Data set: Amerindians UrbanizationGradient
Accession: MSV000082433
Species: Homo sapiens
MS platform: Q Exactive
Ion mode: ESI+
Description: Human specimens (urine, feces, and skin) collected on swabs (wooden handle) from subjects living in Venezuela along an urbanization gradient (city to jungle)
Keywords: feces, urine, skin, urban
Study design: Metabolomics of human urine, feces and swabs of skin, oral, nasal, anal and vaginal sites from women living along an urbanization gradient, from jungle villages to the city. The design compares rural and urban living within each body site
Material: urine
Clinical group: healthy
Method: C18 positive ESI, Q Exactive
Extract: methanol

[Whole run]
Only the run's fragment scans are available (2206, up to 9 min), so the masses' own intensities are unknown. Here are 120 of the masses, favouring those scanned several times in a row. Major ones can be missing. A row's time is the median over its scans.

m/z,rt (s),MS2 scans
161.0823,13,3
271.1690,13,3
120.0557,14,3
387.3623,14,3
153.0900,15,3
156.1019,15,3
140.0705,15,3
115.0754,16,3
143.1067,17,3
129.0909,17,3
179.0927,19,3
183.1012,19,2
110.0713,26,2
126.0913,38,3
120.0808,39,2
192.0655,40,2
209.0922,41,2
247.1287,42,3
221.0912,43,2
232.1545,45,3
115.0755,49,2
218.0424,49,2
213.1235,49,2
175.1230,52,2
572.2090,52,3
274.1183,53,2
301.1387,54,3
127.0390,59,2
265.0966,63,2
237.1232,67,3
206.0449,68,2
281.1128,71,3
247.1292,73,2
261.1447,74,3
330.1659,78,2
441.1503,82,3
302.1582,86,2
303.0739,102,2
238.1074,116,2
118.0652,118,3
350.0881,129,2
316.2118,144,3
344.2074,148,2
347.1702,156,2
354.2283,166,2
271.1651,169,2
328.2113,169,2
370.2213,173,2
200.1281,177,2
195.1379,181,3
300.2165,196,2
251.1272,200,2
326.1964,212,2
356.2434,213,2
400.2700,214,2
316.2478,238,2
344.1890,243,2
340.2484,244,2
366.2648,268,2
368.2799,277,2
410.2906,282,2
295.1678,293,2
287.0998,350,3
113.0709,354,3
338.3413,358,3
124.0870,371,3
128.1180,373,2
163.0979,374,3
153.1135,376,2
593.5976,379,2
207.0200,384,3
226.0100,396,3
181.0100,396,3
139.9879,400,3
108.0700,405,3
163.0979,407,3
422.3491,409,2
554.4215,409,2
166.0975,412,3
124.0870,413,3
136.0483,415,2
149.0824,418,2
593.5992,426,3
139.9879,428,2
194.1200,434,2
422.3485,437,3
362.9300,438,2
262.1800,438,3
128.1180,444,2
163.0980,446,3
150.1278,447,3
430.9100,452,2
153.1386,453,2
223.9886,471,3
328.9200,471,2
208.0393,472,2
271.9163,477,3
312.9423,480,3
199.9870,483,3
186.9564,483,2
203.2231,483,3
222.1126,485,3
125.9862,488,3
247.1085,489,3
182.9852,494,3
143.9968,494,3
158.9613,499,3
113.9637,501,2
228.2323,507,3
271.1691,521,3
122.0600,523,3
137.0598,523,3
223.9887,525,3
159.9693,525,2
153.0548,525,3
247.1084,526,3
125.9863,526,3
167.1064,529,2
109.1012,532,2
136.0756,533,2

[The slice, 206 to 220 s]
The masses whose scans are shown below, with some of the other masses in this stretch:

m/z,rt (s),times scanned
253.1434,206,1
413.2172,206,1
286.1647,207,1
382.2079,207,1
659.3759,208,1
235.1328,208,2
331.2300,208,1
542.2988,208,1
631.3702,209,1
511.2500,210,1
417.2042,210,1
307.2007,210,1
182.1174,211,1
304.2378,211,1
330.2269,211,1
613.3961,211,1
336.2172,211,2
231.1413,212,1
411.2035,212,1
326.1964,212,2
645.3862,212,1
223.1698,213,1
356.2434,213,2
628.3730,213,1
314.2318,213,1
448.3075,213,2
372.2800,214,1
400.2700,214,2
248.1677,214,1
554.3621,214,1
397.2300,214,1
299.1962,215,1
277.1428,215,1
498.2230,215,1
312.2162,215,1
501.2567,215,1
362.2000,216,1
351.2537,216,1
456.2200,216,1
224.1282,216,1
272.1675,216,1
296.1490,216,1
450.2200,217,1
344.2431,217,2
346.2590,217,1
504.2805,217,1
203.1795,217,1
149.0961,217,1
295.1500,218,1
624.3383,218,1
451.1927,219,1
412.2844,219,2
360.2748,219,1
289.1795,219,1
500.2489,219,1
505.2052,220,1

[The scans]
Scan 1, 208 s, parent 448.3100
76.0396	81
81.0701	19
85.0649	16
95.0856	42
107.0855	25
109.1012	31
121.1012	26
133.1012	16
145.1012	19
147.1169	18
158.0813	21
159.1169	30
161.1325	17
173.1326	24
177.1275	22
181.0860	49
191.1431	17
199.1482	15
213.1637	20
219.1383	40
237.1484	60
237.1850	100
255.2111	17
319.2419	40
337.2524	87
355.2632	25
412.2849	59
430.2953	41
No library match. No confident formula. Small ions: 173.1326 C13H17+, 161.1325 C12H17+, 159.1169 C12H15+, 158.0813 C7H12NO3+, 147.1169 C11H15+, 145.1012 C11H13+, 133.1012 C10H13+, 121.1012 C9H13+, 109.1012 C8H13+, 107.0855 C8H11+, 95.0856 C7H11+, 85.0649 C5H9O+, 81.0701 C6H9+, 76.0396 C2H6NO2+.

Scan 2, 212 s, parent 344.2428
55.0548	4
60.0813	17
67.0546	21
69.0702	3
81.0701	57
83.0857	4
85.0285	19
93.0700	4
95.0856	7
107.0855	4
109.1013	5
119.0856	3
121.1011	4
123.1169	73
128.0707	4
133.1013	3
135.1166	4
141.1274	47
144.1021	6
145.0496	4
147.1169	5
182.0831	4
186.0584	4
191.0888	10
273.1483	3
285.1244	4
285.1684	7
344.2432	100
Likely formula C18H33NO5 ([M+H]+, ion C18H34NO5+).
Peak assignments: m/z 344.2432 C18H34NO5+ (precursor) | m/z 285.1684 C15H25O5+ loss of C3H9N | m/z 147.1169 C11H15+ | m/z 145.0496 C6H9O4+ | m/z 144.1021 C7H14NO2+ | m/z 141.1274 C9H17O+ | m/z 135.1166 C10H15+ | m/z 133.1013 C10H13+ | m/z 128.0707 C6H10NO2+ | m/z 123.1169 C9H15+ | m/z 121.1011 C9H13+ | m/z 119.0856 C9H11+ | m/z 109.1013 C8H13+ | m/z 107.0855 C8H11+ | m/z 95.0856 C7H11+ | m/z 93.0700 C7H9+ | m/z 85.0285 C4H5O2+ | m/z 83.0857 C6H11+ | m/z 81.0701 C6H9+ | m/z 69.0702 C5H9+ | m/z 67.0546 C5H7+ | m/z 60.0813 C3H10N+ | m/z 55.0548 C4H7+

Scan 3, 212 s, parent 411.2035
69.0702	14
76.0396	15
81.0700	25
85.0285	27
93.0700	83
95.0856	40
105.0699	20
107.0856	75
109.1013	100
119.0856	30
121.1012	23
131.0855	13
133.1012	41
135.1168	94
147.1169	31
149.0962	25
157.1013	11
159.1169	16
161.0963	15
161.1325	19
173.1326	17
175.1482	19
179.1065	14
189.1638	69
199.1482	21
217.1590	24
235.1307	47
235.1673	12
Best ion formula, uncertain: C21H31O8+.
Peak assignments: m/z 217.1590 C15H21O+ | m/z 199.1482 C15H19+ | m/z 189.1638 C14H21+ | m/z 179.1065 C11H15O2+ | m/z 175.1482 C13H19+ | m/z 173.1326 C13H17+ | m/z 161.1325 C12H17+ | m/z 161.0963 C11H13O+ | m/z 159.1169 C12H15+ | m/z 157.1013 C12H13+ | m/z 149.0962 C10H13O+ | m/z 147.1169 C11H15+ | m/z 135.1168 C10H15+ | m/z 133.1012 C10H13+ | m/z 131.0855 C10H11+ | m/z 121.1012 C9H13+ | m/z 119.0856 C9H11+ | m/z 109.1013 C8H13+ | m/z 107.0856 C8H11+ | m/z 105.0699 C8H9+ | m/z 95.0856 C7H11+ | m/z 93.0700 C7H9+ | m/z 85.0285 C4H5O2+ | m/z 81.0700 C6H9+ | m/z 69.0702 C5H9+

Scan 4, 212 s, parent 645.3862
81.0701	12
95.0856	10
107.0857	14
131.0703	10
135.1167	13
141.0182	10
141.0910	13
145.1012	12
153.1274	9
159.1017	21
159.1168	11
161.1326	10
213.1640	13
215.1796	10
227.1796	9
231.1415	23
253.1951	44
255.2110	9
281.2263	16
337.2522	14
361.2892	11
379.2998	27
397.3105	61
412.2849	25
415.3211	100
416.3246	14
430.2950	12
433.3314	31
Best ion formula, uncertain: C33H57O12+.
Peak assignments: m/z 433.3314 C27H45O4+ | m/z 415.3211 C27H43O3+ | m/z 337.2522 C24H33O+ | m/z 281.2263 C21H29+ | m/z 255.2110 C19H27+ | m/z 253.1951 C19H25+ | m/z 227.1796 C17H23+ | m/z 215.1796 C16H23+ | m/z 213.1640 C16H21+ | m/z 161.1326 C12H17+ | m/z 159.1168 C12H15+ | m/z 159.1017 C8H15O3+ | m/z 153.1274 C10H17O+ | m/z 145.1012 C11H13+ | m/z 141.0910 C8H13O2+ | m/z 141.0182 C6H5O4+ | m/z 135.1167 C10H15+ | m/z 131.0703 C6H11O3+ | m/z 107.0857 C8H11+ | m/z 95.0856 C7H11+ | m/z 81.0701 C6H9+

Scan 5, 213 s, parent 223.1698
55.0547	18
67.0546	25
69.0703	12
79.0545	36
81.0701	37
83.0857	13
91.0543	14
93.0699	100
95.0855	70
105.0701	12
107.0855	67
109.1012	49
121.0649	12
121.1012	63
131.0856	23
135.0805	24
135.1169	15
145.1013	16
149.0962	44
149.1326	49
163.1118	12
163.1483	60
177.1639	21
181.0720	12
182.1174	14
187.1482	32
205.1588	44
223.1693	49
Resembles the [M+H-H2O]+ spectrum of Walleminone (C=C1CC(O)C(O)C(C)C(=O)CC2C1CC2(C)C, m/z 235.1693); the precursor differs by -C. That gives C14H23O2+. Treat the relationship as a lead only.
Peak assignments: m/z 223.1693 C14H23O2+ (precursor) | m/z 205.1588 C14H21O+ loss of H2O | m/z 187.1482 C14H19+ loss of 2 H2O | m/z 177.1639 C13H21+ loss of CH2O2 | m/z 163.1483 C12H19+ loss of C2H4O2 | m/z 163.1118 C11H15O+ loss of C3H8O | m/z 149.1326 C11H17+ loss of C3H6O2 | m/z 149.0962 C10H13O+ loss of C4H10O | m/z 145.1013 C11H13+ | m/z 135.1169 C10H15+ loss of C4H8O2 | m/z 135.0805 C9H11O+ loss of C5H12O | m/z 121.1012 C9H13+ | m/z 121.0649 C8H9O+ | m/z 109.1012 C8H13+ | m/z 107.0855 C8H11+ | m/z 105.0701 C8H9+ | m/z 95.0855 C7H11+ | m/z 93.0699 C7H9+ | m/z 91.0543 C7H7+ | m/z 83.0857 C6H11+ | m/z 81.0701 C6H9+ | m/z 79.0545 C6H7+ | m/z 69.0703 C5H9+ | m/z 67.0546 C5H7+ | m/z 55.0547 C4H7+

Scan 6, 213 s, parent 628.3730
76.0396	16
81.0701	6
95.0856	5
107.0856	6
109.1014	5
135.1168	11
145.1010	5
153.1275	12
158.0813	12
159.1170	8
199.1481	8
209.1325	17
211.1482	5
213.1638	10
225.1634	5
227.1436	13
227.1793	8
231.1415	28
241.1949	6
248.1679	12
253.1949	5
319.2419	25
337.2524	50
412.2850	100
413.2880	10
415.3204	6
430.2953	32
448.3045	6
Likely formula C32H53NO11 ([M+H]+, ion C32H54NO11+). Class: Steroids and steroid derivatives.
Chance of each structure for C32H53NO11 [M+H]+: CC(CCC(=O)NCC(=O)O)C1CCC2C3C(O)CC4CC(OC5OC(CO)C(O)C(O)C5O)CCC4(C)C3CC(O)C12C (in silico) (8%) | CC(CCC(=O)NCC(=O)O)C1CCC2C3C(O)CC4CC(O)CCC4(C)C3CC(OC3OC(CO)C(O)C(O)C3O)C12C (in silico) (3%) | not listed (89%)
Peak assignments: m/z 448.3045 C26H42NO5+ | m/z 430.2953 C26H40NO4+ | m/z 415.3204 C27H43O3+ | m/z 337.2524 C24H33O+ | m/z 319.2419 C24H31+ | m/z 253.1949 C19H25+ | m/z 241.1949 C18H25+ | m/z 227.1793 C17H23+ | m/z 227.1436 C16H19O+ | m/z 225.1634 C17H21+ | m/z 213.1638 C16H21+ | m/z 211.1482 C16H19+ | m/z 209.1325 C16H17+ | m/z 199.1481 C15H19+ | m/z 159.1170 C12H15+ | m/z 158.0813 C7H12NO3+ | m/z 153.1275 C10H17O+ | m/z 145.1010 C11H13+ | m/z 135.1168 C10H15+ | m/z 109.1014 C8H13+ | m/z 107.0856 C8H11+ | m/z 95.0856 C7H11+ | m/z 81.0701 C6H9+ | m/z 76.0396 C2H6NO2+

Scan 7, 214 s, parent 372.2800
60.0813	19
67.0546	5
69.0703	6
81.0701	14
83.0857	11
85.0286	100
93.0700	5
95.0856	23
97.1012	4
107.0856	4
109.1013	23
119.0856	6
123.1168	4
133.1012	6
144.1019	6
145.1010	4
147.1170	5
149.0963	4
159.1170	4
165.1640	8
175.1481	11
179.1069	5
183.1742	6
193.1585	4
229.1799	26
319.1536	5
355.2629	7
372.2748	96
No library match. No confident formula. Small ions: 165.1640 C12H21+, 133.1012 C10H13+, 119.0856 C9H11+, 109.1013 C8H13+, 95.0856 C7H11+, 93.0700 C7H9+, 85.0286 C4H5O2+, 83.0857 C6H11+, 81.0701 C6H9+, 69.0703 C5H9+, 67.0546 C5H7+, 60.0813 C3H10N+.

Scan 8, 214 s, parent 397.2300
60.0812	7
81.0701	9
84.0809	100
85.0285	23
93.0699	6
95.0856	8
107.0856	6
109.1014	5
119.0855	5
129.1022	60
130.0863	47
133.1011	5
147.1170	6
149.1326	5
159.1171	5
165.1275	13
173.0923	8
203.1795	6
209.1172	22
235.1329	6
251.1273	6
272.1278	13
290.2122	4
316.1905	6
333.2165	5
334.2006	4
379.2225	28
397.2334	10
Likely formula C20H32N2O6 ([M+H]+, ion C20H33N2O6+).
Peak assignments: m/z 397.2334 C20H33N2O6+ (precursor) | m/z 379.2225 C20H31N2O5+ loss of H2O | m/z 334.2006 C19H28NO4+ loss of CH5NO2 | m/z 333.2165 C19H29N2O3+ loss of CH2O2 + H2O | m/z 316.1905 C19H26NO3+ | m/z 290.2122 C18H28NO2+ | m/z 251.1273 C14H19O4+ | m/z 235.1329 C14H19O3+ | m/z 209.1172 C12H17O3+ | m/z 203.1795 C15H23+ | m/z 173.0923 C7H13N2O3+ | m/z 165.1275 C11H17O+ | m/z 159.1171 C12H15+ | m/z 149.1326 C11H17+ | m/z 147.1170 C11H15+ | m/z 133.1011 C10H13+ | m/z 130.0863 C6H12NO2+ | m/z 129.1022 C6H13N2O+ | m/z 119.0855 C9H11+ | m/z 109.1014 C8H13+ | m/z 107.0856 C8H11+ | m/z 95.0856 C7H11+ | m/z 93.0699 C7H9+ | m/z 85.0285 C4H5O2+ | m/z 84.0809 C5H10N+ | m/z 81.0701 C6H9+ | m/z 60.0812 C3H10N+

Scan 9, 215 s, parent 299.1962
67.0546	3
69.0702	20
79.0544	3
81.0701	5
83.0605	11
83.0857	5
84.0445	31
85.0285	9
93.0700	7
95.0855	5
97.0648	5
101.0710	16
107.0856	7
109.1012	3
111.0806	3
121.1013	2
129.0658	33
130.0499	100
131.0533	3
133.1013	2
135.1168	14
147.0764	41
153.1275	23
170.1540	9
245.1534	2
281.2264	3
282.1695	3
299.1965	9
Composition C15H27N2O4+; not identified further. Class: Carboxylic acids and derivatives.
Peak assignments: m/z 299.1965 C15H27N2O4+ (precursor) | m/z 170.1540 C10H20NO+ | m/z 153.1275 C10H17O+ | m/z 147.0764 C5H11N2O3+ | m/z 135.1168 C10H15+ | m/z 130.0499 C5H8NO3+ | m/z 129.0658 C5H9N2O2+ | m/z 107.0856 C8H11+ | m/z 101.0710 C4H9N2O+ | m/z 97.0648 C6H9O+ | m/z 95.0855 C7H11+ | m/z 93.0700 C7H9+ | m/z 85.0285 C4H5O2+ | m/z 84.0445 C4H6NO+ | m/z 83.0857 C6H11+ | m/z 83.0605 C4H7N2+ | m/z 81.0701 C6H9+ | m/z 69.0702 C5H9+

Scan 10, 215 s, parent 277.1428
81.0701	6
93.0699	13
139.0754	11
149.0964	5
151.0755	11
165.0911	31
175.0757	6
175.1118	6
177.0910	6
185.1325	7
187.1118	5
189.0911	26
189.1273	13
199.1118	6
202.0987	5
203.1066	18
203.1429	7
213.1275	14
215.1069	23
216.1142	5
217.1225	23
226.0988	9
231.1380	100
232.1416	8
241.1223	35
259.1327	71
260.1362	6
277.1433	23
Likely formula C16H20O4 ([M+H]+, ion C16H21O4+).
Chance of each structure: CC1=C(C)C(=O)C(CCC2(C)CCC(=O)O2)=C(C)C1=O as [M+H]+ (21%) | CC(=CCC1=C(C)C(=O)C(C)=C(C)C1=O)CCC(=O)O as [M+H]+ (16%) | Tocopheronic acid, CC1=C(C)C(=O)C(CCC(C)(O)CCC(=O)O)=C(C)C1=O as [M+H-H2O]+ (7%) | not listed (56%)
Peak assignments: m/z 277.1433 C16H21O4+ (precursor) | m/z 259.1327 C16H19O3+ loss of H2O | m/z 241.1223 C16H17O2+ loss of 2 H2O | m/z 231.1380 C15H19O2+ loss of CH2O2 | m/z 217.1225 C14H17O2+ loss of C2H4O2 | m/z 215.1069 C14H15O2+ loss of C2H6O2 | m/z 213.1275 C15H17O+ loss of CH2O2 + H2O | m/z 203.1429 C14H19O+ loss of C2H2O3 | m/z 203.1066 C13H15O2+ loss of C3H6O2 | m/z 199.1118 C14H15O+ loss of C2H6O3 | m/z 189.1273 C13H17O+ loss of C3H4O3 | m/z 189.0911 C12H13O2+ loss of C4H8O2 | m/z 187.1118 C13H15O+ loss of C3H6O3 | m/z 185.1325 C14H17+ loss of C2H4O4 | m/z 177.0910 C11H13O2+ | m/z 175.1118 C12H15O+ | m/z 175.0757 C11H11O2+ | m/z 165.0911 C10H13O2+ | m/z 151.0755 C9H11O2+ | m/z 149.0964 C10H13O+ | m/z 139.0754 C8H11O2+ | m/z 93.0699 C7H9+ | m/z 81.0701 C6H9+

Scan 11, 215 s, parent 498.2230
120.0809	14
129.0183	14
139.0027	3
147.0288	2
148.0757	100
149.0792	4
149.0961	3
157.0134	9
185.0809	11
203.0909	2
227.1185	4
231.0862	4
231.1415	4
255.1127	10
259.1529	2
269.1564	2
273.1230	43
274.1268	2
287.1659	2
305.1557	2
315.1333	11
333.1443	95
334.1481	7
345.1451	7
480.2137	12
Likely formula C26H31N3O7 ([M+H]+, ion C26H32N3O7+).
Peak assignments: m/z 480.2137 C26H30N3O6+ loss of H2O | m/z 345.1451 C18H21N2O5+ | m/z 333.1443 C17H21N2O5+ | m/z 315.1333 C17H19N2O4+ | m/z 273.1230 C15H17N2O3+ | m/z 255.1127 C15H15N2O2+ | m/z 185.0809 C9H13O4+ | m/z 157.0134 C6H5O5+ | m/z 148.0757 C9H10NO+ | m/z 129.0183 C5H5O4+ | m/z 120.0809 C8H10N+

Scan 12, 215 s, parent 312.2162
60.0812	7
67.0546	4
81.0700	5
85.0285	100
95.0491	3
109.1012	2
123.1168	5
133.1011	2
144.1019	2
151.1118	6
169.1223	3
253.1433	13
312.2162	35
CAR 10:2, C17H29NO4, [M+H]+; acylcarnitine by its class-specific fragments. Double-bond position and branching are not determined.
Peak assignments: m/z 312.2162 C17H30NO4+ (precursor) | m/z 253.1433 C14H21O4+ loss of C3H9N | m/z 151.1118 C10H15O+ | m/z 123.1168 C9H15+ | m/z 85.0285 C4H5O2+ | m/z 81.0700 C6H9+ | m/z 60.0812 C3H10N+

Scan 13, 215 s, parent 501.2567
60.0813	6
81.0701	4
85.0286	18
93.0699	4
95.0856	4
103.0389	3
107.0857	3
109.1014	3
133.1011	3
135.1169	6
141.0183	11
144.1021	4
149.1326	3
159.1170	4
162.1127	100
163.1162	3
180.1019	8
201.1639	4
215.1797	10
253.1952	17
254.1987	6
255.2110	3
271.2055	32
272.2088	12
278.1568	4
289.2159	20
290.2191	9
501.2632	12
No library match. No confident formula. Small ions: 162.1127 C7H16NO3+, 135.1169 C10H15+, 85.0286 C4H5O2+, 60.0813 C3H10N+.

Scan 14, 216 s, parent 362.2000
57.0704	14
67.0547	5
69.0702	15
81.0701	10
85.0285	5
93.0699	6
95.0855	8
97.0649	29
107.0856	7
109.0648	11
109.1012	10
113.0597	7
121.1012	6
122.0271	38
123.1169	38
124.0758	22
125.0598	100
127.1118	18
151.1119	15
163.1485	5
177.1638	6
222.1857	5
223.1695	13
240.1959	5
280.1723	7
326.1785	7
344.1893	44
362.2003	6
Best ion formula, uncertain: C17H32NO5S+.
Peak assignments: m/z 362.2003 C17H32NO5S+ (precursor) | m/z 344.1893 C17H30NO4S+ loss of H2O | m/z 326.1785 C17H28NO3S+ loss of 2 H2O | m/z 280.1723 C16H26NOS+ | m/z 240.1959 C14H26NO2+ | m/z 223.1695 C14H23O2+ | m/z 222.1857 C14H24NO+ | m/z 177.1638 C13H21+ | m/z 163.1485 C12H19+ | m/z 151.1119 C10H15O+ | m/z 127.1118 C8H15O+ | m/z 125.0598 C7H9O2+ | m/z 124.0758 C7H10NO+ | m/z 123.1169 C9H15+ | m/z 122.0271 C3H8NO2S+ | m/z 121.1012 C9H13+ | m/z 113.0597 C6H9O2+ | m/z 109.1012 C8H13+ | m/z 109.0648 C7H9O+ | m/z 107.0856 C8H11+ | m/z 97.0649 C6H9O+ | m/z 95.0855 C7H11+ | m/z 93.0699 C7H9+ | m/z 85.0285 C4H5O2+ | m/z 81.0701 C6H9+ | m/z 69.0702 C5H9+ | m/z 67.0547 C5H7+ | m/z 57.0704 C4H9+

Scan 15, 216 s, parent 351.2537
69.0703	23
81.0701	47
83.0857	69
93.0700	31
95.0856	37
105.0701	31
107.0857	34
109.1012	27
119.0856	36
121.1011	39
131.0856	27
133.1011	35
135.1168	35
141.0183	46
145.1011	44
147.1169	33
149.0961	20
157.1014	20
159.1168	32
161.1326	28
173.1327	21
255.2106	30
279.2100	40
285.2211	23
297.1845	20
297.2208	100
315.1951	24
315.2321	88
Likely formula C21H34O4 ([M+H]+, ion C21H35O4+).
Chance of each structure for C21H34O4 [M+H]+: 3alpha,20alpha,21-Trihydroxy-5beta-pregnane-11-one, CC12CC(=O)C3C(CCC4CC(O)CCC43C)C1CCC2C(O)CO (30%) | Pregnanetriolone, CC(O)C1(O)CCC2C3CCC4CC(O)CCC4(C)C3C(=O)CC21C (7%) | not listed (63%)
Peak assignments: m/z 315.2321 C21H31O2+ loss of 2 H2O | m/z 297.2208 C21H29O+ loss of 3 H2O | m/z 285.2211 C20H29O+ | m/z 279.2100 C21H27+ | m/z 255.2106 C19H27+ | m/z 173.1327 C13H17+ | m/z 161.1326 C12H17+ | m/z 159.1168 C12H15+ | m/z 157.1014 C12H13+ | m/z 149.0961 C10H13O+ | m/z 147.1169 C11H15+ | m/z 145.1011 C11H13+ | m/z 141.0183 C6H5O4+ | m/z 135.1168 C10H15+ | m/z 133.1011 C10H13+ | m/z 131.0856 C10H11+ | m/z 121.1011 C9H13+ | m/z 119.0856 C9H11+ | m/z 109.1012 C8H13+ | m/z 107.0857 C8H11+ | m/z 105.0701 C8H9+ | m/z 95.0856 C7H11+ | m/z 93.0700 C7H9+ | m/z 83.0857 C6H11+ | m/z 81.0701 C6H9+ | m/z 69.0703 C5H9+

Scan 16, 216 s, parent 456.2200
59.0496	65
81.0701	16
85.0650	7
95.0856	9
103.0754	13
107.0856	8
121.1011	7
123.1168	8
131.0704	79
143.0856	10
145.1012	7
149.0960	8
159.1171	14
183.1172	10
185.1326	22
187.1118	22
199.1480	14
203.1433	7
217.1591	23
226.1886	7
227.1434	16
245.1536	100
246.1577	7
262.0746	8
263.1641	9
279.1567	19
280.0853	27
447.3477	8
Best ion formula, uncertain: C20H35NNaO9+. Another ion of the same compound would help confirm this.
Peak assignments: m/z 279.1567 C14H24NaO4+ | m/z 263.1641 C16H23O3+ | m/z 245.1536 C16H21O2+ | m/z 227.1434 C16H19O+ | m/z 217.1591 C15H21O+ | m/z 203.1433 C14H19O+ | m/z 199.1480 C15H19+ | m/z 187.1118 C13H15O+ | m/z 185.1326 C14H17+ | m/z 183.1172 C14H15+ | m/z 159.1171 C12H15+ | m/z 149.0960 C10H13O+ | m/z 145.1012 C11H13+ | m/z 143.0856 C11H11+ | m/z 131.0704 C6H11O3+ | m/z 123.1168 C9H15+ | m/z 121.1011 C9H13+ | m/z 107.0856 C8H11+ | m/z 103.0754 C5H11O2+ | m/z 95.0856 C7H11+ | m/z 85.0650 C5H9O+ | m/z 81.0701 C6H9+ | m/z 59.0496 C3H7O+

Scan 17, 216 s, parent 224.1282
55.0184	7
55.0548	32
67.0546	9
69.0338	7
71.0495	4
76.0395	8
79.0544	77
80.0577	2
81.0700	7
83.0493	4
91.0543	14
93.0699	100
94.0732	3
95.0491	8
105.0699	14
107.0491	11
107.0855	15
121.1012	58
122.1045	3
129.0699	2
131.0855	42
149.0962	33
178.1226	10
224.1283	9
Composition C12H18NO3+; not identified further. Class: Carboxylic acids and derivatives.
Peak assignments: m/z 224.1283 C12H18NO3+ (precursor) | m/z 178.1226 C11H16NO+ loss of CH2O2 | m/z 149.0962 C10H13O+ loss of C2H5NO2 | m/z 131.0855 C10H11+ loss of C2H7NO3 | m/z 121.1012 C9H13+ | m/z 107.0855 C8H11+ | m/z 107.0491 C7H7O+ | m/z 105.0699 C8H9+ | m/z 95.0491 C6H7O+ | m/z 93.0699 C7H9+ | m/z 91.0543 C7H7+ | m/z 83.0493 C5H7O+ | m/z 81.0700 C6H9+ | m/z 79.0544 C6H7+ | m/z 76.0395 C2H6NO2+ | m/z 71.0495 C4H7O+ | m/z 69.0338 C4H5O+ | m/z 67.0546 C5H7+ | m/z 55.0548 C4H7+ | m/z 55.0184 C3H3O+

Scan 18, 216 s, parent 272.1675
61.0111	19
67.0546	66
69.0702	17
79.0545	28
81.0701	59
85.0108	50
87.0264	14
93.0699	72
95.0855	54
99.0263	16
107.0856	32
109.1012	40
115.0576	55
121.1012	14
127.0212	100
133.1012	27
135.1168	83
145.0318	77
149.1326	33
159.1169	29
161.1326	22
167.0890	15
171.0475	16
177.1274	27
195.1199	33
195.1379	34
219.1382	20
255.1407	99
Composition C14H26NO2S+; not identified further.
Peak assignments: m/z 255.1407 C14H23O2S+ loss of NH3 | m/z 195.1379 C12H19O2+ loss of C2H7NS | m/z 195.1199 C12H19S+ loss of C2H7NO2 | m/z 177.1274 C12H17O+ | m/z 171.0475 C8H11O2S+ | m/z 167.0890 C10H15S+ | m/z 161.1326 C12H17+ | m/z 159.1169 C12H15+ | m/z 149.1326 C11H17+ | m/z 145.0318 C6H9O2S+ | m/z 135.1168 C10H15+ | m/z 133.1012 C10H13+ | m/z 127.0212 C6H7OS+ | m/z 121.1012 C9H13+ | m/z 115.0576 C6H11S+ | m/z 109.1012 C8H13+ | m/z 107.0856 C8H11+ | m/z 99.0263 C5H7S+ | m/z 95.0855 C7H11+ | m/z 93.0699 C7H9+ | m/z 87.0264 C4H7S+ | m/z 85.0108 C4H5S+ | m/z 81.0701 C6H9+ | m/z 79.0545 C6H7+ | m/z 69.0702 C5H9+ | m/z 67.0546 C5H7+ | m/z 61.0111 C2H5S+

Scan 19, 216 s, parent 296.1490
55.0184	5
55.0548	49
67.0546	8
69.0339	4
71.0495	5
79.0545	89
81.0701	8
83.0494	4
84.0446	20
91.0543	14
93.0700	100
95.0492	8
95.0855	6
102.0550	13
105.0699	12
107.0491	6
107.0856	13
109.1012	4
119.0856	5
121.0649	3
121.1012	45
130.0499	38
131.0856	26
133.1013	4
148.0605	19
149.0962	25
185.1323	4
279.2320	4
Likely formula C15H21NO5 ([M+H]+, ion C15H22NO5+). Class: Carboxylic acids and derivatives.
Peak assignments: m/z 185.1323 C14H17+ | m/z 149.0962 C10H13O+ | m/z 148.0605 C5H10NO4+ | m/z 131.0856 C10H11+ | m/z 130.0499 C5H8NO3+ | m/z 121.1012 C9H13+ | m/z 119.0856 C9H11+ | m/z 107.0856 C8H11+ | m/z 107.0491 C7H7O+ | m/z 105.0699 C8H9+ | m/z 102.0550 C4H8NO2+ | m/z 95.0855 C7H11+ | m/z 95.0492 C6H7O+ | m/z 93.0700 C7H9+ | m/z 91.0543 C7H7+ | m/z 84.0446 C4H6NO+ | m/z 83.0494 C5H7O+ | m/z 81.0701 C6H9+ | m/z 79.0545 C6H7+ | m/z 71.0495 C4H7O+ | m/z 69.0339 C4H5O+ | m/z 67.0546 C5H7+ | m/z 55.0548 C4H7+ | m/z 55.0184 C3H3O+

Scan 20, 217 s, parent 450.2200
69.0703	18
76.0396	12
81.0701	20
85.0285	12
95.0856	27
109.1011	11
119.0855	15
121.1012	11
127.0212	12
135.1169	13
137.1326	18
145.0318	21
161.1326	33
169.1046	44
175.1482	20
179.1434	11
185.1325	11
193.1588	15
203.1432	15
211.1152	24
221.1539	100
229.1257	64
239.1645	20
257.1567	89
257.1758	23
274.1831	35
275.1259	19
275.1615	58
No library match. No confident formula. Small ions: 161.1326 C12H17+, 137.1326 C10H17+, 135.1169 C10H15+, 121.1012 C9H13+, 119.0855 C9H11+, 109.1011 C8H13+, 95.0856 C7H11+, 85.0285 C4H5O2+, 81.0701 C6H9+, 76.0396 C2H6NO2+, 69.0703 C5H9+.

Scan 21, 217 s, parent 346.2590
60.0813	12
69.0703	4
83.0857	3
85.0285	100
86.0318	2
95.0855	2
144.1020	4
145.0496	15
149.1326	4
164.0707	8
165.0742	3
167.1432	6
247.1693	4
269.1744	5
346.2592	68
acylcarnitine; CAR 11:0;O; C18H35NO5; [M+H]+. Only the carbons, unsaturation and extra oxygens of the chain are known.
Peak assignments: m/z 346.2592 C18H36NO5+ (precursor) | m/z 269.1744 C15H25O4+ | m/z 167.1432 C11H19O+ | m/z 164.0707 C9H10NO2+ | m/z 145.0496 C6H9O4+ | m/z 144.1020 C7H14NO2+ | m/z 85.0285 C4H5O2+ | m/z 60.0813 C3H10N+

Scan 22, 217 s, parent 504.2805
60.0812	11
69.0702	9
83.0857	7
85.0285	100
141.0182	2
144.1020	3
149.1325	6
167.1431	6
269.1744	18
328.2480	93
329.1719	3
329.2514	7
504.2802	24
Best ion formula, uncertain: C24H42NO10+. A better scan would help confirm this.
Peak assignments: m/z 504.2802 C24H42NO10+ (precursor) | m/z 328.2480 C18H34NO4+ | m/z 269.1744 C15H25O4+ | m/z 167.1431 C11H19O+ | m/z 149.1325 C11H17+ | m/z 85.0285 C4H5O2+ | m/z 83.0857 C6H11+ | m/z 69.0702 C5H9+ | m/z 60.0812 C3H10N+

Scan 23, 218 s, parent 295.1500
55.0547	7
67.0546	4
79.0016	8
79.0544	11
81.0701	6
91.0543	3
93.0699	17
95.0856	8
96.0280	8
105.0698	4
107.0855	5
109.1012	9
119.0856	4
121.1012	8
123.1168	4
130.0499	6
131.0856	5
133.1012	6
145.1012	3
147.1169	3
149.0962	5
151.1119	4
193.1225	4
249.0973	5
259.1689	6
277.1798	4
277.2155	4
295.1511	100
Best ion formula, uncertain: C14H24NaO5+. Another ion of the same compound would help confirm this.
Peak assignments: m/z 295.1511 C14H24NaO5+ (precursor) | m/z 193.1225 C12H17O2+ | m/z 151.1119 C10H15O+ | m/z 149.0962 C10H13O+ | m/z 147.1169 C11H15+ | m/z 145.1012 C11H13+ | m/z 133.1012 C10H13+ | m/z 131.0856 C10H11+ | m/z 123.1168 C9H15+ | m/z 121.1012 C9H13+ | m/z 119.0856 C9H11+ | m/z 109.1012 C8H13+ | m/z 107.0855 C8H11+ | m/z 105.0698 C8H9+ | m/z 95.0856 C7H11+ | m/z 93.0699 C7H9+ | m/z 91.0543 C7H7+ | m/z 81.0701 C6H9+ | m/z 79.0544 C6H7+ | m/z 67.0546 C5H7+ | m/z 55.0547 C4H7+

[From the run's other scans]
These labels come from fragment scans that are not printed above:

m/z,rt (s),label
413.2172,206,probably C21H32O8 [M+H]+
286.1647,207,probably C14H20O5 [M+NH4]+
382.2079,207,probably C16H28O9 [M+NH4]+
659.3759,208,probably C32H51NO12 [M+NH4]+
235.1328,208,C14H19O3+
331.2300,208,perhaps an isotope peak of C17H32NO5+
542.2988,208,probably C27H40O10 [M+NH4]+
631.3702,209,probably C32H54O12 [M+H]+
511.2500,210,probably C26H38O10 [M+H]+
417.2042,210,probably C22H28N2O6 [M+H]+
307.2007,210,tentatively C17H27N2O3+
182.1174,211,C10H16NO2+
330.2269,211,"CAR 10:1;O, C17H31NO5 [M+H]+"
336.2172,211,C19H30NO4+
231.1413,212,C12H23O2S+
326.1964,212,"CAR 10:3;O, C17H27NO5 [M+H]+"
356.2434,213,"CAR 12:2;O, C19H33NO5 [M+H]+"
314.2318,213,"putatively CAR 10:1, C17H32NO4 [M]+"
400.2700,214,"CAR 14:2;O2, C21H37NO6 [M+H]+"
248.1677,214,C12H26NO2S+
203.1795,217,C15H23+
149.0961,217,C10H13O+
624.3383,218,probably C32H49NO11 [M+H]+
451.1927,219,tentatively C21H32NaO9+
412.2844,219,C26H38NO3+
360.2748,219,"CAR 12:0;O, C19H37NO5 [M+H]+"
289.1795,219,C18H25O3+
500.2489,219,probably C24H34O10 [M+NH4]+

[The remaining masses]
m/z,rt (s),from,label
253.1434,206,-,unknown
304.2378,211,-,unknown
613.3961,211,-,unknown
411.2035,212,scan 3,tentatively C21H31O8+
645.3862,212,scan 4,tentatively C33H57O12+
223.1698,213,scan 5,C14H23O2+
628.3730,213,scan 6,probably C32H53NO11 [M+H]+
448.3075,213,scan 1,unknown
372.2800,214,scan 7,unknown
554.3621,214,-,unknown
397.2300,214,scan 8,probably C20H32N2O6 [M+H]+
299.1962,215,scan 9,C15H27N2O4+
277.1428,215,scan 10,probably C16H20O4 [M+H]+
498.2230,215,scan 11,probably C26H31N3O7 [M+H]+
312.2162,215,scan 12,"CAR 10:2, C17H29NO4 [M+H]+"
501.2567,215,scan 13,unknown
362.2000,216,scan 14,tentatively C17H32NO5S+
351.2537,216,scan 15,probably C21H34O4 [M+H]+
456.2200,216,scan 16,tentatively C20H35NNaO9+
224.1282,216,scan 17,C12H18NO3+
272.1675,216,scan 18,C14H26NO2S+
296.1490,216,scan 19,probably C15H21NO5 [M+H]+
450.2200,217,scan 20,unknown
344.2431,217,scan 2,probably C18H33NO5 [M+H]+
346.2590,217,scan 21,"CAR 11:0;O, C18H35NO5 [M+H]+"
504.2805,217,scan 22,tentatively C24H42NO10+
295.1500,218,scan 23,tentatively C14H24NaO5+
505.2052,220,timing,probably [M+Na]+ of the molecule that gives 500.2489 (C24H34O10)

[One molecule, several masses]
- At 219 s, 2 masses probably come from one molecule, C24H34O10: 500.2489 [M+NH4]+ and 505.2052 [M+Na]+.